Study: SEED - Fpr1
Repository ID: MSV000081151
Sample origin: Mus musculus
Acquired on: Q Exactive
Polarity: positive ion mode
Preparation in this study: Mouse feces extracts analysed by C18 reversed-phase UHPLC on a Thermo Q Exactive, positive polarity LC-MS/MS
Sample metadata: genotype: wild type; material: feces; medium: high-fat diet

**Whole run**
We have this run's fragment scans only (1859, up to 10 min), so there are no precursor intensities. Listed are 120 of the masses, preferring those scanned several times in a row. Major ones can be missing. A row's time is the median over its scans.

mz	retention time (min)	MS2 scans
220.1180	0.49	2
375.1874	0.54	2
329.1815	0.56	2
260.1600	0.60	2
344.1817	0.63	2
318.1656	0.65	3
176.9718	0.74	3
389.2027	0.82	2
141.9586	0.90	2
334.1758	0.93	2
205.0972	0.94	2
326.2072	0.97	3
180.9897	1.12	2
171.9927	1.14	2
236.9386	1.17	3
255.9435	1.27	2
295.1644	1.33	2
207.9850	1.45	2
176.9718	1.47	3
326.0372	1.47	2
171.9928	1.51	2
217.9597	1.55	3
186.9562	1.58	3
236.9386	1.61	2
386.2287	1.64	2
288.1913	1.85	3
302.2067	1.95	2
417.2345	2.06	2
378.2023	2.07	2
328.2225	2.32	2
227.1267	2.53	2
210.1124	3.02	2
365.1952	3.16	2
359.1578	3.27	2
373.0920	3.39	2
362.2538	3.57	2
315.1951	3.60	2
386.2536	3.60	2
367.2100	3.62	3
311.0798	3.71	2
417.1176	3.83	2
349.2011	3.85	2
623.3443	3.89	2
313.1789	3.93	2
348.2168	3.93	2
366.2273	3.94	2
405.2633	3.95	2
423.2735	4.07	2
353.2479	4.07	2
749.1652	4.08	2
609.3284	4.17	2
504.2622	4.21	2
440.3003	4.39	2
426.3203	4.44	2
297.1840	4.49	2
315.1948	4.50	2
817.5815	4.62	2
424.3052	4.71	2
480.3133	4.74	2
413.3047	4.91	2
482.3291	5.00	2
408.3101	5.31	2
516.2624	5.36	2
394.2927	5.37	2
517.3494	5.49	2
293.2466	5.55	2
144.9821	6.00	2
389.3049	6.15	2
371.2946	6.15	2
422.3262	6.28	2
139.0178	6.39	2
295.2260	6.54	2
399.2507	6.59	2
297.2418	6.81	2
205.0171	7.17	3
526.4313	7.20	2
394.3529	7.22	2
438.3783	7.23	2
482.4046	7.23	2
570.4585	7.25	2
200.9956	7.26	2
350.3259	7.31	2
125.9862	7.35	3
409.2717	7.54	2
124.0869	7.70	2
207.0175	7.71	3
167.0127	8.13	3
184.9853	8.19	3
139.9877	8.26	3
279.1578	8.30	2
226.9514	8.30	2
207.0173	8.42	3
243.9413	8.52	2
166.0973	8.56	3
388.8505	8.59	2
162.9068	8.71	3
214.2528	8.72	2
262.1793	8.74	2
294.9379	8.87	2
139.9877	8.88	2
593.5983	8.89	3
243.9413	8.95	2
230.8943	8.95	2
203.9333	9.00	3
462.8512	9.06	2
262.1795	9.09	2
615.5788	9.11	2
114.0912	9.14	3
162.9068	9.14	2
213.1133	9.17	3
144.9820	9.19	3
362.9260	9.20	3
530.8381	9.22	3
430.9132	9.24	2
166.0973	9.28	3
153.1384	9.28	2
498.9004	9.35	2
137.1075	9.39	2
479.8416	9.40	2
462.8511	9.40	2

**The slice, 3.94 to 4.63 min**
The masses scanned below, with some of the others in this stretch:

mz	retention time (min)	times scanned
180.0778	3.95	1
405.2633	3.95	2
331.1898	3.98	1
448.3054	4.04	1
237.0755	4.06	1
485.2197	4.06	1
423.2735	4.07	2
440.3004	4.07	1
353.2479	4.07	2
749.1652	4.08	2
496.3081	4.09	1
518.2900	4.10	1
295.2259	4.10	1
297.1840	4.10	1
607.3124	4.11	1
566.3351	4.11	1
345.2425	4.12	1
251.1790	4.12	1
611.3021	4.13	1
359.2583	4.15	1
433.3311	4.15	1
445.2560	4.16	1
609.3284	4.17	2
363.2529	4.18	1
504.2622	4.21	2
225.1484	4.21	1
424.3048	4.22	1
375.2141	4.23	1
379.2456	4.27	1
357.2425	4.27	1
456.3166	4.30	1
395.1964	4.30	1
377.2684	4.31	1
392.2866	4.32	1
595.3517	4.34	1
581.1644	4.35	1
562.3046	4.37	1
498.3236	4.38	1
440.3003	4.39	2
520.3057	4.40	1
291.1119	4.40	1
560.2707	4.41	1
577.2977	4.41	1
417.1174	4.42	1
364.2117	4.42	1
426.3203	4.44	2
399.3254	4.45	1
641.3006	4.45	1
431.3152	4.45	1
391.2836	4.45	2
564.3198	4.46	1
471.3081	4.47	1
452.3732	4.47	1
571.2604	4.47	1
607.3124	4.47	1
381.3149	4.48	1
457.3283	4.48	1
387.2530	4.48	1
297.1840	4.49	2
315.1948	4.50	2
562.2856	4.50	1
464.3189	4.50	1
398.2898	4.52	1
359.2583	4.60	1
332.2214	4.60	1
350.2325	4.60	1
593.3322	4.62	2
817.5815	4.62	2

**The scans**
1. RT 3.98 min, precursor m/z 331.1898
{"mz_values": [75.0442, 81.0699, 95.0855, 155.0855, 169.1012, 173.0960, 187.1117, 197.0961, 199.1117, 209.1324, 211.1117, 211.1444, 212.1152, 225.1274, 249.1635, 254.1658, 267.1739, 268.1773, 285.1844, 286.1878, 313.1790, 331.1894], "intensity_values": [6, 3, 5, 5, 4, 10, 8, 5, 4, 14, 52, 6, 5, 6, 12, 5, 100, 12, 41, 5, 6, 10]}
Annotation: Composition C20H27O4+; not identified further. (p = 1.00). Class: Prenol lipids.
Peak assignments: 75.0442: C3H7O2+; 95.0855: C7H11+; 155.0855: C12H11+; 169.1012: C13H13+; 173.0960: C12H13O+; 187.1117: C13H15O+; 197.0961: C14H13O+; 199.1117: C14H15O+; 209.1324: C16H17+; 211.1117: C15H15O+; 225.1274: C16H17O+; 249.1635: C19H21+; 267.1739: C19H23O+ loss of CH2O2 + H2O; 285.1844: C19H25O2+ loss of CH2O2; 313.1790: C20H25O3+ loss of H2O; 331.1894: precursor

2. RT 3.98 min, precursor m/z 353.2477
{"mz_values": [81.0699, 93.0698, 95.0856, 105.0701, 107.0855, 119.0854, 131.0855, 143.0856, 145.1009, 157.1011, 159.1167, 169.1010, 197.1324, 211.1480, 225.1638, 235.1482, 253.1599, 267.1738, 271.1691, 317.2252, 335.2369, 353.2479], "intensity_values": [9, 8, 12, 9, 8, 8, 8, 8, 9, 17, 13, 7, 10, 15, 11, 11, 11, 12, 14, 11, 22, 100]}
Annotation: Composition C24H33O2+; not identified further. (p = 1.00). Class: Steroids and steroid derivatives. Possibly formed in the source.
Peak assignments: 81.0699: C6H9+; 93.0698: C7H9+; 95.0856: C7H11+; 105.0701: C8H9+; 107.0855: C8H11+; 119.0854: C9H11+; 131.0855: C10H11+; 143.0856: C11H11+; 145.1009: C11H13+; 157.1011: C12H13+; 159.1167: C12H15+; 169.1010: C13H13+; 197.1324: C15H17+; 211.1480: C16H19+; 225.1638: C17H21+; 235.1482: C18H19+; 267.1738: C19H23O+ loss of C5H10O; 271.1691: C18H23O2+ loss of C6H10; 317.2252: C24H29+ loss of 2 H2O; 335.2369: C24H31O+ loss of H2O; 353.2479: precursor

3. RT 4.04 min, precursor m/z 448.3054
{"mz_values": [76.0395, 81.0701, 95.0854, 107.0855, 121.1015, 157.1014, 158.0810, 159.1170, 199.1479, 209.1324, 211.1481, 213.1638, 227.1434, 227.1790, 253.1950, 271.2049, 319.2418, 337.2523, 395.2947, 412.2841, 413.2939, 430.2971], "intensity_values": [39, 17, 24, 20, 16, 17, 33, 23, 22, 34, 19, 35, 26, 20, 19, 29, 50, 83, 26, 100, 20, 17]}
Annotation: Composition C26H42NO5+; not identified further. (p = 1.00). Class: Steroids and steroid derivatives.
Peak assignments: 76.0395: C2H6NO2+; 81.0701: C6H9+; 95.0854: C7H11+; 107.0855: C8H11+; 121.1015: C9H13+; 157.1014: C12H13+; 158.0810: C7H12NO3+; 159.1170: C12H15+; 199.1479: C15H19+; 209.1324: C16H17+; 211.1481: C16H19+; 213.1638: C16H21+; 227.1434: C16H19O+; 227.1790: C17H23+; 253.1950: C19H25+; 271.2049: C19H27O+; 319.2418: C24H31+; 337.2523: C24H33O+; 412.2841: C26H38NO3+ loss of 2 H2O; 413.2939: C26H39NO3+•; 430.2971: C26H40NO4+ loss of H2O

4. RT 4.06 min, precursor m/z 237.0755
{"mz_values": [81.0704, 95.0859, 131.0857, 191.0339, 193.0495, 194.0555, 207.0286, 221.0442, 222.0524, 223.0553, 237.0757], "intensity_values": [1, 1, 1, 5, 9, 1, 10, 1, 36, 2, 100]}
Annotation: C12H13O5+; most likely C12H12O5 as [M+H]+. No structure assigned. (p = 0.99). Class: Coumarins and derivatives.
Peak assignments: 191.0339: C10H7O4+ loss of C2H6O; 193.0495: C10H9O4+ loss of C2H4O; 207.0286: C10H7O5+ loss of C2H6; 222.0524: C11H10O5+•; 237.0757: precursor
Candidates for C12H12O5 [M+H]+, with the chance of each: 5,6,7-Trimethoxycoumarin, COc1cc2oc(=O)ccc2c(OC)c1OC: 15%; something else: 85%

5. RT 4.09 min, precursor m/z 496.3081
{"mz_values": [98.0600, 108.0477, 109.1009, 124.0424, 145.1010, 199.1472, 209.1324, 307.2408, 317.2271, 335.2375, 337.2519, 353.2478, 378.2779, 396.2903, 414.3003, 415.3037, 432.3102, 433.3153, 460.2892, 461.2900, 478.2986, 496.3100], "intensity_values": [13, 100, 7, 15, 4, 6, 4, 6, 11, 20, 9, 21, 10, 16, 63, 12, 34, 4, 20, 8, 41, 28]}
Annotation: Composition C27H46NO5S+; not identified further. (p = 0.97). Class: Steroids and steroid derivatives.
Peak assignments: 98.0600: C5H8NO+; 108.0477: C3H10NOS+; 109.1009: C8H13+; 124.0424: C3H10NO2S+; 145.1010: C11H13+; 199.1472: C15H19+; 317.2271: C24H29+; 335.2375: C24H31O+; 337.2519: C24H33O+; 353.2478: C24H33O2+; 378.2779: C26H36NO+; 396.2903: C26H38NO2+; 414.3003: C26H40NO3+; 432.3102: C26H42NO4+ loss of CH4OS; 460.2892: C27H42NO3S+ loss of 2 H2O; 478.2986: C27H44NO4S+ loss of H2O; 496.3100: precursor

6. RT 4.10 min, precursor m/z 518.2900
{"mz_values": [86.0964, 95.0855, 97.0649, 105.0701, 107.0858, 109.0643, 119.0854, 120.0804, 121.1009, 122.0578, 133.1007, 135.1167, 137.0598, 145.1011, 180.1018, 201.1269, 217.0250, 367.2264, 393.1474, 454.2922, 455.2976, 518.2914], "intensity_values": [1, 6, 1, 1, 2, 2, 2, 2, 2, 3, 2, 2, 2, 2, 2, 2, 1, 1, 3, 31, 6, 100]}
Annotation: [M+Na]+ of C27H45NO5S; best candidate, uncertain: CC(CCC(=O)NCCS(C)=O)C1CCC2C3C(=O)CC4CC(O)CCC4(C)C3CC(O)C12C. (p = 0.57). Class: Steroids and steroid derivatives. Another ion of the same compound would help confirm this.
Peak assignments: 86.0964: C5H12N+; 95.0855: C7H11+; 97.0649: C6H9O+; 105.0701: C8H9+; 107.0858: C8H11+; 109.0643: C7H9O+; 119.0854: C9H11+; 120.0804: C8H10N+; 121.1009: C9H13+; 122.0578: C5H9NNaO+; 133.1007: C10H13+; 135.1167: C10H15+; 137.0598: C8H9O2+; 145.1011: C11H13+; 180.1018: C10H14NO2+; 201.1269: C14H17O+; 454.2922: C26H41NNaO4+ loss of CH4OS; 518.2914: precursor

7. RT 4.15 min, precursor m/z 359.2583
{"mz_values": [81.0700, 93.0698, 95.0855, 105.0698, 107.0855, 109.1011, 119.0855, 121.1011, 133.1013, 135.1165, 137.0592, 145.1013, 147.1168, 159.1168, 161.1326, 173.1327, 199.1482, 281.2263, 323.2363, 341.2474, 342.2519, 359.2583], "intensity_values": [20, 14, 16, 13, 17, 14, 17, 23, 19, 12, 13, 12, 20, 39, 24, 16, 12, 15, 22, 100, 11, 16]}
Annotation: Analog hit: Deoxycholic acid | CC(CCC(=O)O)C1CCC2C3CCC4CC(O)CCC4(C)C3CC(O)C12C | [M+H-H2O]+ | delta -16.0313 | -CH4. 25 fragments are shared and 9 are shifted. Ion formula C23H35O3+. The link is tentative.
Peak assignments: 81.0700: C6H9+; 93.0698: C7H9+; 95.0855: C7H11+; 105.0698: C8H9+; 107.0855: C8H11+; 109.1011: C8H13+; 119.0855: C9H11+; 121.1011: C9H13+; 133.1013: C10H13+; 135.1165: C10H15+; 145.1013: C11H13+; 147.1168: C11H15+; 159.1168: C12H15+; 161.1326: C12H17+; 173.1327: C13H17+; 199.1482: C15H19+; 323.2363: C23H31O+ loss of 2 H2O; 341.2474: C23H33O2+ loss of H2O; 359.2583: precursor

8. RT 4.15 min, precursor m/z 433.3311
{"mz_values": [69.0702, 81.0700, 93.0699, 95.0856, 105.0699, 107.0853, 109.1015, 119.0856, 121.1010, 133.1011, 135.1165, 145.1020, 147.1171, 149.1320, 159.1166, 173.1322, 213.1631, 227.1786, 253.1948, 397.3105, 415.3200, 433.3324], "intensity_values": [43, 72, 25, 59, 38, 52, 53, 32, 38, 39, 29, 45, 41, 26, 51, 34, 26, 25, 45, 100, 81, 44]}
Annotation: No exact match. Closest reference: Deoxycholic acid, CC(CCC(=O)O)C1CCC2C3CCC4CC(O)CCC4(C)C3CC(O)C12C ([M+H-H2O]+ 375.2894), shifted by +58.0419 (+C3H6O). 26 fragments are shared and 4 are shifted. Ion formula C27H45O4+. Treat the relationship as a lead only.
Peak assignments: 69.0702: C5H9+; 81.0700: C6H9+; 93.0699: C7H9+; 95.0856: C7H11+; 105.0699: C8H9+; 107.0853: C8H11+; 109.1015: C8H13+; 119.0856: C9H11+; 121.1010: C9H13+; 133.1011: C10H13+; 135.1165: C10H15+; 145.1020: C11H13+; 147.1171: C11H15+; 149.1320: C11H17+; 159.1166: C12H15+; 173.1322: C13H17+; 397.3105: C27H41O2+ loss of 2 H2O; 415.3200: C27H43O3+ loss of H2O; 433.3324: precursor

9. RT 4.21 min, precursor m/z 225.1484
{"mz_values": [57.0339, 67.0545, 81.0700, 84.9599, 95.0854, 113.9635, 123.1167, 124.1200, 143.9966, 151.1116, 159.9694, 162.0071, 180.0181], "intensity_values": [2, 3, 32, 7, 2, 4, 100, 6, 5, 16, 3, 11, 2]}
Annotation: Composition C13H21O3+; not identified further. (p = 0.99).
Peak assignments: 81.0700: C6H9+; 123.1167: C9H15+; 151.1116: C10H15O+ loss of C3H6O2

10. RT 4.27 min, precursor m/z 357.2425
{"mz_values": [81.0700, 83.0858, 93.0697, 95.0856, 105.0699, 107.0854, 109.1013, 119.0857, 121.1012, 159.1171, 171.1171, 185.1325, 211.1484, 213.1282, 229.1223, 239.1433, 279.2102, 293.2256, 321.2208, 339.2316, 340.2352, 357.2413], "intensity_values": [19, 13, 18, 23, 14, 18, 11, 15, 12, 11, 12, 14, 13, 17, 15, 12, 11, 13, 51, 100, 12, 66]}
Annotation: Composition C23H33O3+; not identified further. (p = 1.00). Class: Steroids and steroid derivatives.
Peak assignments: 81.0700: C6H9+; 83.0858: C6H11+; 93.0697: C7H9+; 95.0856: C7H11+; 105.0699: C8H9+; 107.0854: C8H11+; 109.1013: C8H13+; 119.0857: C9H11+; 121.1012: C9H13+; 159.1171: C12H15+; 171.1171: C13H15+; 185.1325: C14H17+; 211.1484: C16H19+; 213.1282: C15H17O+; 229.1223: C15H17O2+; 239.1433: C17H19O+; 279.2102: C21H27+ loss of C2H6O3; 293.2256: C22H29+ loss of CH2O2 + H2O; 321.2208: C23H29O+ loss of 2 H2O; 339.2316: C23H31O2+ loss of H2O; 357.2413: precursor

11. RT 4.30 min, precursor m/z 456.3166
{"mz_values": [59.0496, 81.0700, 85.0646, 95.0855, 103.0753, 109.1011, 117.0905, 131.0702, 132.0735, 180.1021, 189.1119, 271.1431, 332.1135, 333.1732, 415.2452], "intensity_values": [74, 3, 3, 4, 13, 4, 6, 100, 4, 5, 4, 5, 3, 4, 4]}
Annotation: C21H46NO9+; most likely C21H42O9 as [M+NH4]+. No structure assigned. (p = 0.95).
Peak assignments: 59.0496: C3H7O+; 95.0855: C7H11+; 103.0753: C5H11O2+; 117.0905: C6H13O2+; 131.0702: C6H11O3+; 180.1021: C10H14NO2+
Candidates for C21H42O9 [M+NH4]+, with the chance of each: CC(O)COC(C)COC(C)COC(C)COC(C)COC(C)COC(C)C(=O)O (in silico): 12%; something else: 88%

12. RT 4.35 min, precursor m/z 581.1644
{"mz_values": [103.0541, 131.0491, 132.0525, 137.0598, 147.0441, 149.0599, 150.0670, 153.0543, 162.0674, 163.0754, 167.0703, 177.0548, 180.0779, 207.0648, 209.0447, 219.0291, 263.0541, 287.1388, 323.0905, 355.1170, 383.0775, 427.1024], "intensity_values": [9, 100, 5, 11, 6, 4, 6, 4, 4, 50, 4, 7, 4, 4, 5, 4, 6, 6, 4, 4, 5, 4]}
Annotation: C30H29O12+; most likely C30H28O12 as [M+H]+. No structure assigned. (p = 0.93).
Peak assignments: 103.0541: C8H7+; 131.0491: C9H7O+; 137.0598: C8H9O2+; 147.0441: C9H7O2+; 149.0599: C9H9O2+; 163.0754: C10H11O2+; 177.0548: C10H9O3+; 209.0447: C10H9O5+; 219.0291: C11H7O5+; 263.0541: C13H11O6+; 323.0905: C19H15O5+; 383.0775: C20H15O8+

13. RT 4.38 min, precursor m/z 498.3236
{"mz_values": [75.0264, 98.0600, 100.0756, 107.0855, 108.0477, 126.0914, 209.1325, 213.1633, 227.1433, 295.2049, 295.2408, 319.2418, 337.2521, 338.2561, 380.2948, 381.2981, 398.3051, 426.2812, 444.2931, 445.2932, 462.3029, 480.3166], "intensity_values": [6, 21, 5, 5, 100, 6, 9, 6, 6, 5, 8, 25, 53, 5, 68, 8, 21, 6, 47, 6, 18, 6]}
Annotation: [M+H]+ of C27H47NO5S; best candidate, uncertain: CC(CCC(=O)NCCS(C)=O)C1CCC2C3C(O)CC4CC(O)CCC4(C)C3CC(O)C12C. (p = 0.57). Class: Steroids and steroid derivatives.
Peak assignments: 75.0264: C3H7S+; 98.0600: C5H8NO+; 100.0756: C5H10NO+; 107.0855: C8H11+; 108.0477: C3H10NOS+; 126.0914: C7H12NO+; 209.1325: C16H17+; 213.1633: C16H21+; 227.1433: C16H19O+; 319.2418: C24H31+; 337.2521: C24H33O+; 380.2948: C26H38NO+; 398.3051: C26H40NO2+; 426.2812: C27H40NOS+; 444.2931: C27H42NO2S+ loss of 3 H2O; 462.3029: C27H44NO3S+ loss of 2 H2O
Candidates for C27H47NO5S [M+H]+, with the chance of each: CC(CCC(=O)NCCS(C)=O)C1CCC2C3C(O)CC4CC(O)CCC4(C)C3CC(O)C12C: 57%; something else: 43%

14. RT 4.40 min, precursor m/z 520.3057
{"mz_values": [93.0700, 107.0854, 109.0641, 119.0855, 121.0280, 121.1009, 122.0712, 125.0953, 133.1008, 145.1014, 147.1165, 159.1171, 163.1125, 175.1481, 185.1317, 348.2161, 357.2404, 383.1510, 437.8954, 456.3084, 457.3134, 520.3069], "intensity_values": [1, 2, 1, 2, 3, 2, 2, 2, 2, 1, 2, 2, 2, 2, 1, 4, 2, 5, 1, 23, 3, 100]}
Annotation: Elutes with scan 13, and the two masses fit one molecule, C27H47NO5S, as [M+H]+ there and [M+Na]+ here. The ion is then C27H47NNaO5S+.
Peak assignments: 93.0700: C7H9+; 107.0854: C8H11+; 109.0641: C7H9O+; 119.0855: C9H11+; 121.0280: C7H5O2+; 121.1009: C9H13+; 125.0953: C8H13O+; 133.1008: C10H13+; 145.1014: C11H13+; 147.1165: C11H15+; 159.1171: C12H15+; 163.1125: C11H15O+; 175.1481: C13H19+; 185.1317: C14H17+; 357.2404: C21H34NaO3+; 456.3084: C26H43NNaO4+ loss of CH4OS; 520.3069: precursor

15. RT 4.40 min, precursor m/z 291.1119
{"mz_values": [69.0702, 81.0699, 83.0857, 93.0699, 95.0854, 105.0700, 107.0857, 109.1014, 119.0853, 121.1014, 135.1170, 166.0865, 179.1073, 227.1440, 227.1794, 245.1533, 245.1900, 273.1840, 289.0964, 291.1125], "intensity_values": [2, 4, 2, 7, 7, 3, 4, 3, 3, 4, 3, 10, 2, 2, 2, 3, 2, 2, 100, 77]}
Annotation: Low-mass fragments fit 95.0854 C7H11+, 93.0699 C7H9+. Ranked ion formulas (unconfirmed): C18H15N2O2+, score 0.38.

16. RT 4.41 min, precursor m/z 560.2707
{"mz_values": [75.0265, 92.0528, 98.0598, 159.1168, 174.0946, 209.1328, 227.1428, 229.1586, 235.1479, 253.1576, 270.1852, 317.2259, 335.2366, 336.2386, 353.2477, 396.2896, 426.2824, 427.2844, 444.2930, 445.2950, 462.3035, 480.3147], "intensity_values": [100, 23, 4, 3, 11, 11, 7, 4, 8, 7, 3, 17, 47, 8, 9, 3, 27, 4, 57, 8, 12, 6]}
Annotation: Best ion formula, uncertain: C27H46NO7S2+. (p = 0.67).
Peak assignments: 75.0265: C3H7S+; 92.0528: C3H10NS+; 98.0598: C5H8NO+; 174.0946: C8H16NOS+; 209.1328: C16H17+; 227.1428: C16H19O+; 229.1586: C16H21O+; 235.1479: C18H19+; 253.1576: C18H21O+; 317.2259: C24H29+; 335.2366: C24H31O+; 353.2477: C24H33O2+; 462.3035: C27H44NO3S+ loss of H2O4S; 480.3147: C27H46NO4S+ loss of SO3
Candidates for C27H45NO7S2 [M+H]+, with the chance of each: CSCCNC(=O)CCC(C)C1CCC2C3C(=O)CC4CC(OS(=O)(=O)O)CCC4(C)C3CC(O)C12C (in silico): 12%; something else: 88%

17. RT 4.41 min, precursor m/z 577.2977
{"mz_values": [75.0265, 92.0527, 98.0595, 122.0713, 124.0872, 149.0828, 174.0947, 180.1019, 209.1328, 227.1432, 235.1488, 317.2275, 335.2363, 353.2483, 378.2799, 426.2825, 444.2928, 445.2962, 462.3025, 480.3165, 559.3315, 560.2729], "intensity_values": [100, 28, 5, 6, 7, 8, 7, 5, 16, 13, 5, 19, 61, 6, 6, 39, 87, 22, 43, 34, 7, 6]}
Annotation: C27H49N2O7S2+; most likely C27H45NO7S2 as [M+NH4]+. No structure assigned. (p = 0.87). Class: Steroids and steroid derivatives.
Peak assignments: 75.0265: C3H7S+; 92.0527: C3H10NS+; 98.0595: C5H8NO+; 174.0947: C8H16NOS+; 180.1019: C10H14NO2+; 227.1432: C16H19O+; 235.1488: C18H19+; 317.2275: C24H29+; 378.2799: C26H36NO+; 560.2729: C27H46NO7S2+ loss of NH3
Candidates for C27H45NO7S2 [M+NH4]+, with the chance of each: CSCCNC(=O)CCC(C)C1CCC2C3C(=O)CC4CC(OS(=O)(=O)O)CCC4(C)C3CC(O)C12C (in silico): 20%; something else: 80%

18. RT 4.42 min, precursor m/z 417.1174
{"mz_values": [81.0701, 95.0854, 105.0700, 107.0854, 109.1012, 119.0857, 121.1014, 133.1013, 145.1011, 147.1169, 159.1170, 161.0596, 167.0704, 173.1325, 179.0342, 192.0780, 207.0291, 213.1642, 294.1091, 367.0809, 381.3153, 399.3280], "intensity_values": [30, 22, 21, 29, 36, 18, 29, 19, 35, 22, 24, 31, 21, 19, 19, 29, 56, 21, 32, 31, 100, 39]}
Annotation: Low-mass fragments fit 173.1325 C13H17+, 159.1170 C12H15+, 147.1169 C11H15+, 145.1011 C11H13+, 133.1013 C10H13+, 121.1014 C9H13+, 119.0857 C9H11+, 109.1012 C8H13+, 107.0854 C8H11+, 105.0700 C8H9+, 95.0854 C7H11+, 81.0701 C6H9+.

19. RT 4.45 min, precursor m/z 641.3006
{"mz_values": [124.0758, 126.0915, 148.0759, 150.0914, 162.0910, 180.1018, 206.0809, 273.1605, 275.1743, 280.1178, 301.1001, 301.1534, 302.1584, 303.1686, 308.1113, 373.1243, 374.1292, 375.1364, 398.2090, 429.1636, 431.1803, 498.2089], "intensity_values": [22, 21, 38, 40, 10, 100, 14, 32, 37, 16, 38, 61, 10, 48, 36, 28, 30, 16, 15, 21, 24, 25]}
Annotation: Low-mass fragments fit 150.0914 C9H12NO+, 126.0915 C7H12NO+, 124.0758 C7H10NO+.

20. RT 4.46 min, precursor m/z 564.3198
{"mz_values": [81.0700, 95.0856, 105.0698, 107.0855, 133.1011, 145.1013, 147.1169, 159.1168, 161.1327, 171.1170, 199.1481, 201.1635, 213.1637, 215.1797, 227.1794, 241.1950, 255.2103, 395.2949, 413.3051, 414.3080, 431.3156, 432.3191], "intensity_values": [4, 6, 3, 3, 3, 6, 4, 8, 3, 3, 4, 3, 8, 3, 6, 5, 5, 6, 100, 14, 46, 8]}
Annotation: C27H50NO9S+; most likely C27H46O9S as [M+NH4]+. No structure assigned.

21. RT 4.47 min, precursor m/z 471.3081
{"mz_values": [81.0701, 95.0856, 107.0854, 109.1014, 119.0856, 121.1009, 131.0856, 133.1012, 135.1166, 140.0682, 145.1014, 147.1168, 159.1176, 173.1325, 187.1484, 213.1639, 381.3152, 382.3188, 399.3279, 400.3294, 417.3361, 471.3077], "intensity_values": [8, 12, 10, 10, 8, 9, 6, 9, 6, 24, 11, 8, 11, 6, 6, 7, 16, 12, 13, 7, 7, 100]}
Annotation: Best ion formula, uncertain: C27H44NaO5+. (p = 0.69).
Peak assignments: 81.0701: C6H9+; 95.0856: C7H11+; 107.0854: C8H11+; 109.1014: C8H13+; 119.0856: C9H11+; 121.1009: C9H13+; 131.0856: C10H11+; 133.1012: C10H13+; 135.1166: C10H15+; 145.1014: C11H13+; 147.1168: C11H15+; 159.1176: C12H15+; 173.1325: C13H17+; 187.1484: C14H19+; 213.1639: C16H21+; 382.3188: C25H43NaO+•; 471.3077: precursor
Candidates for C27H44O5 [M+Na]+, with the chance of each: CC(=CCCC(C)C1CCC2C3C(O)CC4CC(O)CCC4(C)C3CC(O)C12C)C(=O)O: 14%; 2-Deoxyecdysone, CC(C(O)CCC(C)(C)O)C1CCC2(O)C3=CC(=O)C4CC(O)CCC4(C)C3CCC12C: 6%; something else: 80%

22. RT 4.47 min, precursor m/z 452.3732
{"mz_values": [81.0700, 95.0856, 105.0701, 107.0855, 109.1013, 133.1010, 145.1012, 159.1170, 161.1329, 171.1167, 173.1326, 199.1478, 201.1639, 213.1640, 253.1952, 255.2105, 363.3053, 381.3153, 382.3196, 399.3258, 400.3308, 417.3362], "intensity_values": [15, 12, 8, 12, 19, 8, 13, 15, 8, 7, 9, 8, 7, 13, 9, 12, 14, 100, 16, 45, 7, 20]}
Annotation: C27H50NO4+; most likely C27H46O4 as [M+NH4]+. No structure assigned. (p = 0.97). Class: Steroids and steroid derivatives.
Peak assignments: 81.0700: C6H9+; 95.0856: C7H11+; 105.0701: C8H9+; 107.0855: C8H11+; 109.1013: C8H13+; 133.1010: C10H13+; 145.1012: C11H13+; 159.1170: C12H15+; 161.1329: C12H17+; 171.1167: C13H15+; 173.1326: C13H17+; 199.1478: C15H19+; 201.1639: C15H21+; 213.1640: C16H21+; 363.3053: C27H39+; 381.3153: C27H41O+; 399.3258: C27H43O2+ loss of 2 H2O + NH3; 417.3362: C27H45O3+ loss of H2O + NH3
Candidates for C27H46O4 [M+NH4]+, with the chance of each: 3alpha,7alpha,12alpha-trihydroxy-5beta-cholestan-26-al, CC(C=O)CCCC(C)C1CCC2C3C(O)CC4CC(O)CCC4(C)C3CC(O)C12C: 12%; 5-Cholestene-3beta,7alpha,12alpha,25-tetrol, CC(CCCC(C)(C)O)C1CCC2C3C(O)C=C4CC(O)CCC4(C)C3CC(O)C12C: 4%; CC(CCC(O)C(C)(C)O)C1CCC2C3C(O)CC4CC(=O)CCC4(C)C3CCC12C: 3%; something else: 81%

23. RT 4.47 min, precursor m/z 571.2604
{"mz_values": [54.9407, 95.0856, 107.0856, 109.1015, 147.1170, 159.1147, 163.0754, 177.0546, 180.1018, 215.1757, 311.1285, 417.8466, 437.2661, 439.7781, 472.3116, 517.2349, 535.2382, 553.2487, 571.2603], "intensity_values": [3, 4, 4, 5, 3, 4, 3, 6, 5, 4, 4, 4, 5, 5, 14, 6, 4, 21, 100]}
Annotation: Neutral losses: H2O to 553.2487, 2 H2O to 535.2382. Low-mass fragments fit 147.1170 C11H15+, 109.1015 C8H13+, 107.0856 C8H11+, 95.0856 C7H11+.

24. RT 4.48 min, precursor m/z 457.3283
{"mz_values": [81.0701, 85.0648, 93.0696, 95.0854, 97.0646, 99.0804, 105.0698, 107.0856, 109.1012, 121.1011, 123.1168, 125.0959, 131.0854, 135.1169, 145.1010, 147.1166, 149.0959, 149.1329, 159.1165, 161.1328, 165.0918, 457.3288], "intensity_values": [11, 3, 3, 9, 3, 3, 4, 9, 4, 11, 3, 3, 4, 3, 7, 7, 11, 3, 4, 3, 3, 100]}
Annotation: Appears at about the same time as scan 22, and together they fit one molecule, C27H46O4, as [M+NH4]+ there and [M+Na]+ here. Without that clue: Low-mass fragments fit 161.1328 C12H17+, 159.1165 C12H15+, 149.1329 C11H17+, 149.0959 C10H13O+, 147.1166 C11H15+, 145.1010 C11H13+, 135.1169 C10H15+, 131.0854 C10H11+, 125.0959 C8H13O+, 123.1168 C9H15+, 121.1011 C9H13+, 109.1012 C8H13+, 107.0856 C8H11+, 105.0698 C8H9+, 99.0804 C6H11O+, 95.0854 C7H11+, 93.0696 C7H9+, 85.0648 C5H9O+, 81.0701 C6H9+. Ranked ion formulas (unconfirmed): C24H45N2O6+, score 0.29; C27H46NaO4+, score 0.09.

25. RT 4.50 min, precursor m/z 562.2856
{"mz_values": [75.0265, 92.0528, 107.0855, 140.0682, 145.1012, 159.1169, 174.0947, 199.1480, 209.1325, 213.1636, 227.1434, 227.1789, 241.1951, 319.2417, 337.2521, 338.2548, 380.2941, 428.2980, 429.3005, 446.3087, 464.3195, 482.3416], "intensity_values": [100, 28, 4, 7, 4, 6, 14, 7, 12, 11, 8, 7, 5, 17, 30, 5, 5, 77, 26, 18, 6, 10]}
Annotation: C27H48NO7S2+; most likely C27H47NO7S2 as [M+H]+. No structure assigned. (p = 0.74). Class: Steroids and steroid derivatives.
Peak assignments: 75.0265: C3H7S+; 92.0528: C3H10NS+; 159.1169: C12H15+; 174.0947: C8H16NOS+; 199.1480: C15H19+; 209.1325: C16H17+; 213.1636: C16H21+; 227.1434: C16H19O+; 227.1789: C17H23+; 241.1951: C18H25+; 319.2417: C24H31+; 337.2521: C24H33O+; 380.2941: C26H38NO+; 464.3195: C27H46NO3S+ loss of H2O4S
Candidates for C27H47NO7S2 [M+H]+, with the chance of each: CSCCNC(=O)CCC(C)C1CCC2C3C(O)CC4CC(OS(=O)(=O)O)CCC4(C)C3CC(O)C12C (in silico): 12%; CSCCNC(=O)CCC(C)C1CCC2C3C(OS(=O)(=O)O)CC4CC(O)CCC4(C)C3CC(O)C12C (in silico): 4%; something else: 84%

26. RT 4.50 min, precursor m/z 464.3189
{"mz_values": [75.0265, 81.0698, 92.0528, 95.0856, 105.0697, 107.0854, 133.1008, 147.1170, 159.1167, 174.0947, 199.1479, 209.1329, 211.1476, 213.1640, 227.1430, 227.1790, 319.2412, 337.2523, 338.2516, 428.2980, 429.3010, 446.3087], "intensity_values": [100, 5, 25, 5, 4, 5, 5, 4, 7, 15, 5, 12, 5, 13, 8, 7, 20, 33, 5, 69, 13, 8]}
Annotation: [M+H-H2O]+ of C27H47NO4S; best candidate, uncertain: CSCCNC(=O)CCC(C)C1CCC2C3C(O)CC4CC(O)CCC4(C)C3CC(O)C12C. (p = 0.58). Class: Steroids and steroid derivatives.
Peak assignments: 75.0265: C3H7S+; 81.0698: C6H9+; 92.0528: C3H10NS+; 95.0856: C7H11+; 105.0697: C8H9+; 107.0854: C8H11+; 133.1008: C10H13+; 147.1170: C11H15+; 159.1167: C12H15+; 174.0947: C8H16NOS+; 199.1479: C15H19+; 209.1329: C16H17+; 211.1476: C16H19+; 213.1640: C16H21+; 227.1430: C16H19O+; 227.1790: C17H23+; 319.2412: C24H31+; 337.2523: C24H33O+; 338.2516: C20H36NOS+; 428.2980: C27H42NOS+ loss of 2 H2O; 446.3087: C27H44NO2S+ loss of H2O
Candidates for C27H47NO4S [M+H-H2O]+, with the chance of each: CSCCNC(=O)CCC(C)C1CCC2C3C(O)CC4CC(O)CCC4(C)C3CC(O)C12C: 58%; CSCCNC(=O)CCC(C)C1CCC2C3C(O)C(O)C4CC(O)CCC4(C)C3CCC12C: 9%; something else: 33%

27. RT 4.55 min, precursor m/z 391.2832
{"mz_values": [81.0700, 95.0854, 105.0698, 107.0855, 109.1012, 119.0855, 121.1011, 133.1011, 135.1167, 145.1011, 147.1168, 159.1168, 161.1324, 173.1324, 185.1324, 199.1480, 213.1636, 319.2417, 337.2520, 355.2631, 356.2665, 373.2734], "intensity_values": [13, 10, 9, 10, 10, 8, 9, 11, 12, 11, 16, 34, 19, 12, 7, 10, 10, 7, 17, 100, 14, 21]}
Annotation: C24H39O4+; most likely C24H38O4 as [M+H]+. No structure assigned. (p = 0.81). Class: Steroids and steroid derivatives.
Peak assignments: 81.0700: C6H9+; 95.0854: C7H11+; 105.0698: C8H9+; 107.0855: C8H11+; 109.1012: C8H13+; 119.0855: C9H11+; 121.1011: C9H13+; 133.1011: C10H13+; 135.1167: C10H15+; 145.1011: C11H13+; 147.1168: C11H15+; 159.1168: C12H15+; 161.1324: C12H17+; 173.1324: C13H17+; 185.1324: C14H17+; 199.1480: C15H19+; 213.1636: C16H21+; 319.2417: C24H31+; 337.2520: C24H33O+ loss of 3 H2O; 355.2631: C24H35O2+ loss of 2 H2O; 373.2734: C24H37O3+ loss of H2O
Candidates for C24H38O4 [M+H]+, with the chance of each: CC(CCC(=O)O)C1CCC2C3CC(=O)C4CC(O)CCC4(C)C3CCC12C: 9%; 3beta,7beta-Dihydroxychol-5-en-24-oic Acid, CC(CCC(=O)O)C1CCC2C3C(O)C=C4CC(O)CCC4(C)C3CCC12C: 5%; something else: 86%

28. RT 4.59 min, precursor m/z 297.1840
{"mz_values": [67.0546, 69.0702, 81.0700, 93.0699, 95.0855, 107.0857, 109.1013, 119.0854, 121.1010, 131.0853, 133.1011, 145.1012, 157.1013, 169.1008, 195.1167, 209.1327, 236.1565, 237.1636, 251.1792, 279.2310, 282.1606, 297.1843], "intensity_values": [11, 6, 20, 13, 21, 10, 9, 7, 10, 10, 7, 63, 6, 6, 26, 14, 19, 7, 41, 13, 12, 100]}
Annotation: Composition C20H25O2+; not identified further. (p = 1.00). Class: Prenol lipids.
Peak assignments: 67.0546: C5H7+; 69.0702: C5H9+; 81.0700: C6H9+; 93.0699: C7H9+; 95.0855: C7H11+; 107.0857: C8H11+; 109.1013: C8H13+; 119.0854: C9H11+; 121.1010: C9H13+; 131.0853: C10H11+; 133.1011: C10H13+; 145.1012: C11H13+; 157.1013: C12H13+; 169.1008: C13H13+; 195.1167: C15H15+; 209.1327: C16H17+ loss of C4H8O2; 236.1565: C18H20+•; 237.1636: C18H21+ loss of C2H4O2; 251.1792: C19H23+ loss of CH2O2; 282.1606: C19H22O2+•; 297.1843: precursor

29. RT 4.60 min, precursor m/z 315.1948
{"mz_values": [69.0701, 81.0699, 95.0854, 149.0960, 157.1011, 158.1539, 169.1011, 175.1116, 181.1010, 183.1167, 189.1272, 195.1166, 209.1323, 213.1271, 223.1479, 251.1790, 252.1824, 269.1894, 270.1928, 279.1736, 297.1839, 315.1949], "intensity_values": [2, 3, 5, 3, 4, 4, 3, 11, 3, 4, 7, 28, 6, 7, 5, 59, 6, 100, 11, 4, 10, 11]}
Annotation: Composition C20H27O3+; not identified further. (p = 1.00). Class: Prenol lipids.
Peak assignments: 95.0854: C7H11+; 175.1116: C12H15O+; 189.1272: C13H17O+; 195.1166: C15H15+; 209.1323: C16H17+; 213.1271: C15H17O+; 223.1479: C17H19+ loss of C3H8O3; 251.1790: C19H23+ loss of CH2O2 + H2O; 269.1894: C19H25O+ loss of CH2O2; 279.1736: C20H23O+ loss of 2 H2O; 297.1839: C20H25O2+ loss of H2O; 315.1949: precursor

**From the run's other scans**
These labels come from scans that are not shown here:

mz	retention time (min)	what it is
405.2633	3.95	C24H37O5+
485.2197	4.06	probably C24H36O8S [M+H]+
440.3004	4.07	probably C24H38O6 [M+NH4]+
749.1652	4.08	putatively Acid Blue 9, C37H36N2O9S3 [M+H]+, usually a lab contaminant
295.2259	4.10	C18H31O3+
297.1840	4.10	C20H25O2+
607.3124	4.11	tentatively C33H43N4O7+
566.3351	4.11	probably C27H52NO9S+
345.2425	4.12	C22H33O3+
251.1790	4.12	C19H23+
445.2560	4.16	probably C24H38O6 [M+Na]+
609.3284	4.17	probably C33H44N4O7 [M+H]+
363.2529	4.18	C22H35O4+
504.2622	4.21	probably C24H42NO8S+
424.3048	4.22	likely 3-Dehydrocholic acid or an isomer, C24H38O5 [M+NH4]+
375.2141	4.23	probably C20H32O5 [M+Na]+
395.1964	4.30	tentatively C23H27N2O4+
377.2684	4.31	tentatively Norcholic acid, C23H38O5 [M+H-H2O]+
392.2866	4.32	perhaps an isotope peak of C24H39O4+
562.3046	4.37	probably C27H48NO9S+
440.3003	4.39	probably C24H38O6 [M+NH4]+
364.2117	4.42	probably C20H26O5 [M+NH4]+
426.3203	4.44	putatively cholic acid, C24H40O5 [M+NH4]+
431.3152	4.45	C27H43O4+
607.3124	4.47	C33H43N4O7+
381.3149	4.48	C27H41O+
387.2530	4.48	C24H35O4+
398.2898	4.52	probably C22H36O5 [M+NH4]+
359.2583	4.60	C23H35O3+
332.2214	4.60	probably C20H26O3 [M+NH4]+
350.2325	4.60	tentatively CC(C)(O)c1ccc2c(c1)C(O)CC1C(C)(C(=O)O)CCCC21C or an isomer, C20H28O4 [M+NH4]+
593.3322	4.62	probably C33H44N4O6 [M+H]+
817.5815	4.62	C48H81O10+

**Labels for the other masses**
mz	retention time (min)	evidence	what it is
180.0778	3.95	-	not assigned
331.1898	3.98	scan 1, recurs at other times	C20H27O4+ (perhaps background, or a peak's tail)
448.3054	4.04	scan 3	C26H42NO5+
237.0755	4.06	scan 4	probably C12H12O5 [M+H]+
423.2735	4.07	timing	probably [M+H]+ of the molecule that gives 440.3004 (C24H38O6)
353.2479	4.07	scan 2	C24H33O2+
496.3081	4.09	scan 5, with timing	probably [M+H]+ of the molecule that gives 518.2900 (C27H45NO5S)
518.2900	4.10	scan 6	tentatively CC(CCC(=O)NCCS(C)=O)C1CCC2C3C(=O)CC4CC(O)CCC4(C)C3CC(O)C12C, C27H45NO5S [M+Na]+
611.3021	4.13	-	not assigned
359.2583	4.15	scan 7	C23H35O3+
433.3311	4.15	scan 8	C27H45O4+
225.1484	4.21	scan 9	C13H21O3+
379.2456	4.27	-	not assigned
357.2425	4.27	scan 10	C23H33O3+
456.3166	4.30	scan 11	probably C21H42O9 [M+NH4]+
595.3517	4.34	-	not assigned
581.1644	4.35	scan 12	probably C30H28O12 [M+H]+
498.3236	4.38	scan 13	tentatively CC(CCC(=O)NCCS(C)=O)C1CCC2C3C(O)CC4CC(O)CCC4(C)C3CC(O)C12C, C27H47NO5S [M+H]+
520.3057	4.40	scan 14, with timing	probably [M+Na]+ of the molecule that gives 498.3236 (C27H47NO5S)
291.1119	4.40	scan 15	not assigned
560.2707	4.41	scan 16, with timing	probably [M+H]+ of the molecule that gives 577.2977 (C27H45NO7S2)
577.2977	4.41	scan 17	probably C27H45NO7S2 [M+NH4]+
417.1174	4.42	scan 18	not assigned
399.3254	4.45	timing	probably [M+H-2H2O]+ of the molecule that gives 452.3732 (C27H46O4)
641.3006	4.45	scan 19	not assigned
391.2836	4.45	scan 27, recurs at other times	probably C24H38O4 [M+H]+ (perhaps background, or a peak's tail)
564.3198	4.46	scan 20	probably C27H46O9S [M+NH4]+
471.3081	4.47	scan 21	tentatively C27H44NaO5+
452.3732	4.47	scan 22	probably C27H46O4 [M+NH4]+
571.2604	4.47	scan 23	not assigned
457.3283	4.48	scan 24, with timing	probably [M+Na]+ of the molecule that gives 452.3732 (C27H46O4)
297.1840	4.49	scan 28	C20H25O2+
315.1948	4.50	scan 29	C20H27O3+
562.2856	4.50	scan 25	probably C27H47NO7S2 [M+H]+
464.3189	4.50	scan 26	tentatively CSCCNC(=O)CCC(C)C1CCC2C3C(O)CC4CC(O)CCC4(C)C3CC(O)C12C, C27H47NO4S [M+H-H2O]+

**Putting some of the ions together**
- At 4.07 min, 2 masses probably come from one molecule, C24H38O6: 440.3004 [M+NH4]+ and 423.2735 [M+H]+.
- At 4.10 min, 2 masses probably come from one molecule, tentatively CC(CCC(=O)NCCS(C)=O)C1CCC2C3C(=O)CC4CC(O)CCC4(C)C3CC(O)C12C (C27H45NO5S): 518.2900 [M+Na]+ and 496.3081 [M+H]+.
- At 4.38 min, 2 masses probably come from one molecule, tentatively CC(CCC(=O)NCCS(C)=O)C1CCC2C3C(O)CC4CC(O)CCC4(C)C3CC(O)C12C (C27H47NO5S): 498.3236 [M+H]+ and 520.3057 [M+Na]+.
- At 4.41 min, 2 masses probably come from one molecule, C27H45NO7S2: 577.2977 [M+NH4]+ and 560.2707 [M+H]+.
- At 4.47 min, 3 masses probably come from one molecule, C27H46O4: 452.3732 [M+NH4]+, 457.3283 [M+Na]+ and 399.3254 [M+H-2H2O]+.